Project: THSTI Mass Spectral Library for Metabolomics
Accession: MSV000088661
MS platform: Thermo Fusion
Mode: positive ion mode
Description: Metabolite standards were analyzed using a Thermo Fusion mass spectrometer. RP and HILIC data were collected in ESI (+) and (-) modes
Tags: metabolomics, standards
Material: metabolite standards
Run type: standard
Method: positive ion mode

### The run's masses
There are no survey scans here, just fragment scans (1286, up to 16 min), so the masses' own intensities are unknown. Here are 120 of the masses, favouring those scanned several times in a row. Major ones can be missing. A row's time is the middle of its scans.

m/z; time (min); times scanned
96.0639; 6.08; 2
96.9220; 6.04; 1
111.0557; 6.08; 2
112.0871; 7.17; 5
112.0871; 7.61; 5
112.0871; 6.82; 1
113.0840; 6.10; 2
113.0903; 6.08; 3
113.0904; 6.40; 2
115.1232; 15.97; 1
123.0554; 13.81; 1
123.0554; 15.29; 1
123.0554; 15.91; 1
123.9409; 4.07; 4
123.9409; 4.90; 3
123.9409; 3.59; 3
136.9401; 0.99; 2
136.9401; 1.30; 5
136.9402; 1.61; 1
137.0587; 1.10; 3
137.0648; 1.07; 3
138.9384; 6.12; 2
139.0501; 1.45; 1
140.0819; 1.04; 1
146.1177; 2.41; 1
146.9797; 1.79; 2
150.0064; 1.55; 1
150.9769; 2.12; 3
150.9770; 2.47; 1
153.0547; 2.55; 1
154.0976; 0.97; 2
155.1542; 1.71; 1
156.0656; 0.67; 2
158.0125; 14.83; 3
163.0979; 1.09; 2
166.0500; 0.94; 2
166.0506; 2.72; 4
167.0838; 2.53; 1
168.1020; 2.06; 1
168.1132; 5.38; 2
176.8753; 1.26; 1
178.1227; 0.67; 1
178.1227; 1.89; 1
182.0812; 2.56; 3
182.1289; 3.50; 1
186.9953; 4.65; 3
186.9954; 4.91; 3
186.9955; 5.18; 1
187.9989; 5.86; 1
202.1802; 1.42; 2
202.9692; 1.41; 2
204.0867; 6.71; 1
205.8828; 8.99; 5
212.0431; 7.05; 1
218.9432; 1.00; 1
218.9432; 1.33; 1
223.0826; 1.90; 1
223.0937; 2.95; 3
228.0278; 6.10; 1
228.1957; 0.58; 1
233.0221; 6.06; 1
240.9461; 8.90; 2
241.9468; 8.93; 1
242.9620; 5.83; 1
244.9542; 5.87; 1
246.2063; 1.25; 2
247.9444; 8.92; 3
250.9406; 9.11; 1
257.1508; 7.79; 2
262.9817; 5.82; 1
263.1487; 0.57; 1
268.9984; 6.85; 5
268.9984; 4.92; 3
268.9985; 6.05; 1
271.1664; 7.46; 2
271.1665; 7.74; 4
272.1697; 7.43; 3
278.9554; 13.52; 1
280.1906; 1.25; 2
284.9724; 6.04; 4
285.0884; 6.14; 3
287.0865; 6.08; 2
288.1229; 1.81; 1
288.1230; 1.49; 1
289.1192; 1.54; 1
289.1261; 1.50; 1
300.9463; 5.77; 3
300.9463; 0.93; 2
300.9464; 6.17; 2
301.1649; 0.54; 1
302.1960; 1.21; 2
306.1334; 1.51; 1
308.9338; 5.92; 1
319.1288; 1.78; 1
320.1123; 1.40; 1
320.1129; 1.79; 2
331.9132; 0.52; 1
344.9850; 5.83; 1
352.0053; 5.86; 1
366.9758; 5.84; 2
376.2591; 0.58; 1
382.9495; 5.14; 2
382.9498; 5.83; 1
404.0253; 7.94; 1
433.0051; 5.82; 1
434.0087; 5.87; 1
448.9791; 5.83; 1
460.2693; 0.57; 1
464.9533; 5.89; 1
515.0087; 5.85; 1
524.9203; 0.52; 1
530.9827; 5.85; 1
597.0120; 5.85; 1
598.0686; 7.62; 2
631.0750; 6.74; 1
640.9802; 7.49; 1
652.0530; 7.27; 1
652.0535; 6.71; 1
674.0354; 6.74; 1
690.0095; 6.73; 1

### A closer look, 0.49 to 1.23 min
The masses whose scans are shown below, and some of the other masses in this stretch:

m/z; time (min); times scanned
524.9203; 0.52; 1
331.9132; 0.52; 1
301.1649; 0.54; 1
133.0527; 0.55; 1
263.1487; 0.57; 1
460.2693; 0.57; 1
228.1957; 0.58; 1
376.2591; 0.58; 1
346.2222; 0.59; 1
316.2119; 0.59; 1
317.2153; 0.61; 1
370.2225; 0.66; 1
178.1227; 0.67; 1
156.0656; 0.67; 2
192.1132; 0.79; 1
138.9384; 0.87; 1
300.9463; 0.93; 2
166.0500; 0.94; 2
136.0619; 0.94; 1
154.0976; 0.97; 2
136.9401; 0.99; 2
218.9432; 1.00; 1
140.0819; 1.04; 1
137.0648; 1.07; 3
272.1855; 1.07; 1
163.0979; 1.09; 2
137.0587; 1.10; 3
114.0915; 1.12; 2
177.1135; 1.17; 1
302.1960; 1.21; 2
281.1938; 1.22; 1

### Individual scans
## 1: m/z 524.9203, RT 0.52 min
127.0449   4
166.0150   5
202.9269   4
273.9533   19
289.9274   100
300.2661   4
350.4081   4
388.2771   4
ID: Reads as inorganic or metal-containing ion.

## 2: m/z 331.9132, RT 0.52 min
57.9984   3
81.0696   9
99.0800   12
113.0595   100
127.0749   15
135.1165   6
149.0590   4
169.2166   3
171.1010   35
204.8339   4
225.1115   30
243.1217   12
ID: By mass alone: 127.0749 C7H11O2+, 113.0595 C6H9O2+, 99.0800 C6H11O+, 81.0696 C6H9+. No confident formula. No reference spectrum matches.

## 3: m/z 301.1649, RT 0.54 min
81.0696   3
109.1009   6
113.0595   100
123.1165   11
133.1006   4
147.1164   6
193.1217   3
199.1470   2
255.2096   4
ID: Ion formula probably C15H25O6+. Another ion of the same compound would help confirm this.
Annotated peaks: 109.1009: C8H13+; 113.0595: C6H9O2+; 123.1165: C9H15+; 147.1164: C11H15+

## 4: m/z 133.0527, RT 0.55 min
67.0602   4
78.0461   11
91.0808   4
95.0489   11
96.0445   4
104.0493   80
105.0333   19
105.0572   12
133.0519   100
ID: Neutral losses: CO to 105.0572. By mass alone: 104.0493 C7H6N+. No confident formula. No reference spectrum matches.

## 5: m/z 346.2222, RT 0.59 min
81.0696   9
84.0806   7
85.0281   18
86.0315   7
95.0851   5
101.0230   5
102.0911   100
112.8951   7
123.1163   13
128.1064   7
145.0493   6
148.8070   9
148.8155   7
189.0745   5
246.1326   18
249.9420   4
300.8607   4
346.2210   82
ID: Ion formula probably C17H32NO6+.
Annotated peaks: 81.0696: C6H9+; 84.0806: C5H10N+; 85.0281: C4H5O2+; 95.0851: C7H11+; 101.0230: C4H5O3+; 102.0911: C5H12NO+; 123.1163: C9H15+; 128.1064: C7H14NO+; 145.0493: C6H9O4+; 189.0745: C8H13O5+; 246.1326: C11H20NO5+; 346.2210: C17H32NO6+ precursor

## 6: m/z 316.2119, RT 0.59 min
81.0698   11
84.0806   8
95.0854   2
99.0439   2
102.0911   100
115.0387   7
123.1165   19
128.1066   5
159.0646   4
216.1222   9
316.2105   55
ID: Ion C16H30NO5+, likely [M+H]+ of C16H29NO5; structure open. Class: Fatty Acyls.
Annotated peaks: 81.0698: C6H9+; 84.0806: C5H10N+; 102.0911: C5H12NO+; 115.0387: C5H7O3+; 123.1165: C9H15+; 128.1066: C7H14NO+; 216.1222: C10H18NO4+; 316.2105: C16H30NO5+ precursor
Structure candidates for C16H29NO5 [M+H]+, most likely first: COC(=O)CCC(=O)OCCN1C(C)(C)CC(O)CC1(C)C: 0.11; CC1(C)CC(OC(=O)CCCC(=O)O)CC(C)(C)N1CCO (in silico): 0.03; COC(=O)CCC(=O)OC1CC(C)(C)N(CCO)C(C)(C)C1 (in silico): 0.03; something else: 0.83

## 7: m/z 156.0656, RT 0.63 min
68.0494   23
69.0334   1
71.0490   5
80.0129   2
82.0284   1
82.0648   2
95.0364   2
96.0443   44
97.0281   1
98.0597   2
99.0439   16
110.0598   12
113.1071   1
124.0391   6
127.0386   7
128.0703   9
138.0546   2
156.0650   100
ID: The ion is C7H10NO3+.
Annotated peaks: 68.0494: C4H6N+ (loss of C3H4O3); 71.0490: C4H7O+ (loss of C3H3NO2); 96.0443: C5H6NO+ (loss of C2H4O2); 98.0597: C5H8NO+ (loss of C2H2O2); 99.0439: C5H7O2+ (loss of C2H3NO); 110.0598: C6H8NO+ (loss of CH2O2); 124.0391: C6H6NO2+ (loss of CH4O); 127.0386: C6H7O3+ (loss of CH3N); 128.0703: C6H10NO2+ (loss of CO); 138.0546: C7H8NO2+ (loss of H2O); 156.0650: C7H10NO3+ precursor

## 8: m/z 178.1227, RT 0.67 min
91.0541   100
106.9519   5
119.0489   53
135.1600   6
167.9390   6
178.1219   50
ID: The ion is C11H16NO+.
Annotated peaks: 91.0541: C7H7+ (loss of C4H9NO); 119.0489: C8H7O+ (loss of C3H9N); 178.1219: C11H16NO+ precursor

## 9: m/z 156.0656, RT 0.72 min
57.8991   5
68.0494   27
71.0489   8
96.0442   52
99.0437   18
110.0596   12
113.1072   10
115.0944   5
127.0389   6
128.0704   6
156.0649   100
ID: The ion is C7H10NO3+.
Annotated peaks: 68.0494: C4H6N+ (loss of C3H4O3); 71.0489: C4H7O+ (loss of C3H3NO2); 96.0442: C5H6NO+ (loss of C2H4O2); 99.0437: C5H7O2+ (loss of C2H3NO); 110.0596: C6H8NO+ (loss of CH2O2); 127.0389: C6H7O3+ (loss of CH3N); 128.0704: C6H10NO2+ (loss of CO); 156.0649: C7H10NO3+ precursor

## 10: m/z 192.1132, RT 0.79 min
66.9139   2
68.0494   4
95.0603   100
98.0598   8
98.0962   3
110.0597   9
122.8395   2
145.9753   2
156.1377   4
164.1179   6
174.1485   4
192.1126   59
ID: Ion C10H14N3O+, likely [M+H]+ of C10H13N3O; structure open.
Annotated peaks: 68.0494: C4H6N+; 95.0603: C5H7N2+ (loss of C5H7NO); 98.0598: C5H8NO+ (loss of C5H6N2); 110.0597: C6H8NO+ (loss of C4H6N2); 164.1179: C9H14N3+ (loss of CO); 192.1126: C10H14N3O+ precursor

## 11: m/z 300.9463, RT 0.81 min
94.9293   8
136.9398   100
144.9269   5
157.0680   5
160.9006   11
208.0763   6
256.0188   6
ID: Reads as salt cluster ion (C6H9O6Na2K2+).

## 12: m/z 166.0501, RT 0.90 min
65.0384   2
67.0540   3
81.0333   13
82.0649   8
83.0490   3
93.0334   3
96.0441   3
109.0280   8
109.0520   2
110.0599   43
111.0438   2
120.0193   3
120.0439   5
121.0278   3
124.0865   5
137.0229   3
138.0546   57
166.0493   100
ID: The ion is C8H8NO3+.
Annotated peaks: 67.0540: C5H7+ (loss of C3HNO3); 81.0333: C5H5O+ (loss of C3H3NO2); 82.0649: C5H8N+ (loss of C3O3); 83.0490: C5H7O+ (loss of C3HNO2); 93.0334: C6H5O+ (loss of C2H3NO2); 96.0441: C5H6NO+ (loss of C3H2O2); 109.0280: C6H5O2+ (loss of C2H3NO); 110.0599: C6H8NO+ (loss of C2O2); 120.0439: C7H6NO+ (loss of CH2O2); 121.0278: C7H5O2+ (loss of CH3NO); 137.0229: C7H5O3+ (loss of CH3N); 138.0546: C7H8NO2+ (loss of CO); 166.0493: C8H8NO3+ precursor

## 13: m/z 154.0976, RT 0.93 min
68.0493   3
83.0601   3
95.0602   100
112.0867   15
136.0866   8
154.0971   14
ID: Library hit: N-Acetylhistamine; C7H11N3O; [M+H]+; CC(O)=NCCc1cnc[nH]1. Belongs to Organic acids and derivatives / Carboxylic acids and derivatives.
Annotated peaks: 68.0493: C4H6N+ (loss of C3H6N2O); 83.0601: C4H7N2+ (loss of C3H5NO); 95.0602: C5H7N2+ (loss of C2H5NO); 112.0867: C5H10N3+ (loss of C2H2O); 136.0866: C7H10N3+ (loss of H2O); 154.0971: C7H12N3O+ precursor

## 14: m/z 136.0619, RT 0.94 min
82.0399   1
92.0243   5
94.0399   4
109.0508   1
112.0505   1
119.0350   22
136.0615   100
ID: Neutral formula C5H5N5 ([M+H]+); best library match Adenine, SMILES Nc1ncnc2[nH]cnc12. Class: Organoheterocyclic compounds > Imidazopyrimidines.
Annotated peaks: 82.0399: C3H4N3+ (loss of C2H2N2); 92.0243: C4H2N3+ (loss of CH4N2); 94.0399: C4H4N3+ (loss of CH2N2); 109.0508: C4H5N4+ (loss of HCN); 119.0350: C5H3N4+ (loss of NH3); 136.0615: C5H6N5+ precursor

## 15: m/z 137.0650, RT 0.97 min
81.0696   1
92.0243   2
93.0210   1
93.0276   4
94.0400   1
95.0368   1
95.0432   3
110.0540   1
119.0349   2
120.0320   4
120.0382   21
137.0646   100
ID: The ion is C5H6N5+. What was isolated is the M+1 isotope of that ion.

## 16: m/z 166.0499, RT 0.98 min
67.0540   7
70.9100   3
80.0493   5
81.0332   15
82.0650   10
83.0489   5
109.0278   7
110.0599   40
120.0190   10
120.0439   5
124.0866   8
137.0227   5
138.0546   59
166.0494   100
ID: The ion is C8H8NO3+.
Annotated peaks: 67.0540: C5H7+ (loss of C3HNO3); 80.0493: C5H6N+ (loss of C3H2O3); 81.0332: C5H5O+ (loss of C3H3NO2); 82.0650: C5H8N+ (loss of C3O3); 83.0489: C5H7O+ (loss of C3HNO2); 109.0278: C6H5O2+ (loss of C2H3NO); 110.0599: C6H8NO+ (loss of C2O2); 120.0439: C7H6NO+ (loss of CH2O2); 137.0227: C7H5O3+ (loss of CH3N); 138.0546: C7H8NO2+ (loss of CO); 166.0494: C8H8NO3+ precursor

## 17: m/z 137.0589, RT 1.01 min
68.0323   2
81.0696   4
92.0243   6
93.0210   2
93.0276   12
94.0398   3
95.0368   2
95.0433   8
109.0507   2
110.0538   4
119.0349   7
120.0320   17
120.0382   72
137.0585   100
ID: Neutral losses: NH3 to 120.0320. By mass alone: 92.0243 C4H2N3+, 81.0696 C6H9+. No confident formula. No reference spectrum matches.

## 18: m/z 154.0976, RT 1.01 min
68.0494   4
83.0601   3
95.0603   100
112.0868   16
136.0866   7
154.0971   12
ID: [M+H]+, C7H11N3O, CC(O)=NCCc1cnc[nH]1, N-Acetylhistamine [level 2] Regioisomers cannot be ruled out by MS2. Belongs to Organic acids and derivatives / Carboxylic acids and derivatives.
Annotated peaks: 68.0494: C4H6N+ (loss of C3H6N2O); 83.0601: C4H7N2+ (loss of C3H5NO); 95.0603: C5H7N2+ (loss of C2H5NO); 112.0868: C5H10N3+ (loss of C2H2O); 136.0866: C7H10N3+ (loss of H2O); 154.0971: C7H12N3O+ precursor

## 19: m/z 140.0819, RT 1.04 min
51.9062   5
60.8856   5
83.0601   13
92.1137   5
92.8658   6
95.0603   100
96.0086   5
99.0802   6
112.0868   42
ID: Ion C6H10N3O+, likely [M+H]+ of C6H9N3O; structure open.
Annotated peaks: 83.0601: C4H7N2+ (loss of C2H3NO); 95.0603: C5H7N2+ (loss of CH3NO); 112.0868: C5H10N3+ (loss of CO)
Structure candidates for C6H9N3O [M+H]+, most likely first: N-[2-(1H-imidazol-5-yl)ethyl]formamide, O=CNCCc1cnc[nH]1: 0.46; something else: 0.54

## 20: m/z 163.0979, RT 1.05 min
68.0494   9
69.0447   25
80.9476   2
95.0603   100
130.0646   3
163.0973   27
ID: The ion is C8H11N4+.
Annotated peaks: 68.0494: C4H6N+ (loss of C4H5N3); 69.0447: C3H5N2+ (loss of C5H6N2); 95.0603: C5H7N2+ (loss of C3H4N2); 163.0973: C8H11N4+ precursor

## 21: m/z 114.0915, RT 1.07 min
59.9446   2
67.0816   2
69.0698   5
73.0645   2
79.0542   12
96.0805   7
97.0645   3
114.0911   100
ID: The ion is C6H12NO+.
Annotated peaks: 69.0698: C5H9+ (loss of CH3NO); 73.0645: C4H9O+ (loss of C2H3N); 79.0542: C6H7+ (loss of H2O + NH3); 96.0805: C6H10N+ (loss of H2O); 97.0645: C6H9O+ (loss of NH3); 114.0911: C6H12NO+ precursor

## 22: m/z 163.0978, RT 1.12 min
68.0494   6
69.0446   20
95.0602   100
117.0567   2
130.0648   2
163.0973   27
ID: The ion is C8H11N4+.
Annotated peaks: 68.0494: C4H6N+ (loss of C4H5N3); 69.0446: C3H5N2+ (loss of C5H6N2); 95.0602: C5H7N2+ (loss of C3H4N2); 163.0973: C8H11N4+ precursor

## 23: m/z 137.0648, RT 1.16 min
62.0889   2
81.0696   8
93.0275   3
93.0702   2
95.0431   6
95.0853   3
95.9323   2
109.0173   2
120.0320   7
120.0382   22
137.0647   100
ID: Neutral losses: NH3 to 120.0382. No confident formula. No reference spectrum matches.

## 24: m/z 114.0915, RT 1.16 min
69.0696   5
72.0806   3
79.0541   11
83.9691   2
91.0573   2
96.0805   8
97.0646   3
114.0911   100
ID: The ion is C6H12NO+.
Annotated peaks: 69.0696: C5H9+ (loss of CH3NO); 72.0806: C4H10N+ (loss of C2H2O); 79.0541: C6H7+ (loss of H2O + NH3); 96.0805: C6H10N+ (loss of H2O); 97.0646: C6H9O+ (loss of NH3); 114.0911: C6H12NO+ precursor

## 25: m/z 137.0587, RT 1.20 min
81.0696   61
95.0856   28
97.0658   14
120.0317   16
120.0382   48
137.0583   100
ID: Neutral losses: NH3 to 120.0317. By mass alone: 81.0696 C6H9+. No confident formula. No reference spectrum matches.

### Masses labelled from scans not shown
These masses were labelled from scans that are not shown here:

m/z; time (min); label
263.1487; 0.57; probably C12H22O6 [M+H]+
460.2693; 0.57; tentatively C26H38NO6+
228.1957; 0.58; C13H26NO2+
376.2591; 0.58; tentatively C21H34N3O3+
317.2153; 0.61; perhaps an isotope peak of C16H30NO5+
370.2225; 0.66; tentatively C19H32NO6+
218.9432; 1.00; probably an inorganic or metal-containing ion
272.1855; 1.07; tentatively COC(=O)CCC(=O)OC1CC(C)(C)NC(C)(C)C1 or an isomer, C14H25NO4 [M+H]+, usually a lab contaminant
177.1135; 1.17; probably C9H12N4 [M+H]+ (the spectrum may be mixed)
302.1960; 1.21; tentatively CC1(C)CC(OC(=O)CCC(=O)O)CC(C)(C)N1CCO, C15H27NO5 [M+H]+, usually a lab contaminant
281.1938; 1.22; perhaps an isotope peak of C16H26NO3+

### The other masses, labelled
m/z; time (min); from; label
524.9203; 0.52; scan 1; probably an inorganic or metal-containing ion
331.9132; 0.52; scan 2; unlabelled
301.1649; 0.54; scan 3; tentatively C15H25O6+
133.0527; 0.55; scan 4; unlabelled
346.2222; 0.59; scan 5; tentatively C17H32NO6+
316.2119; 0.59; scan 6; probably C16H29NO5 [M+H]+
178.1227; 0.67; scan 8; C11H16NO+
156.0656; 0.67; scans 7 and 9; C7H10NO3+
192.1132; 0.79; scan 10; probably C10H13N3O [M+H]+
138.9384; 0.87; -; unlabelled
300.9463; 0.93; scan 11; probably a salt cluster ion
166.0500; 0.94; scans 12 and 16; C8H8NO3+
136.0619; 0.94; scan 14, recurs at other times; putatively Adenine, C5H5N5 [M+H]+ (perhaps background, or a peak's tail)
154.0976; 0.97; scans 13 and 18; putatively N-Acetylhistamine, C7H11N3O [M+H]+
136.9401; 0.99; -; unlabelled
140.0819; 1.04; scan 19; probably C6H9N3O [M+H]+
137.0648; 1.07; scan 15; perhaps an isotope peak of C5H6N5+
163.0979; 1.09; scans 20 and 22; C8H11N4+
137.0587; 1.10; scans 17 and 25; unlabelled
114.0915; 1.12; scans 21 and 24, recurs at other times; C6H12NO+ (perhaps background, or a peak's tail)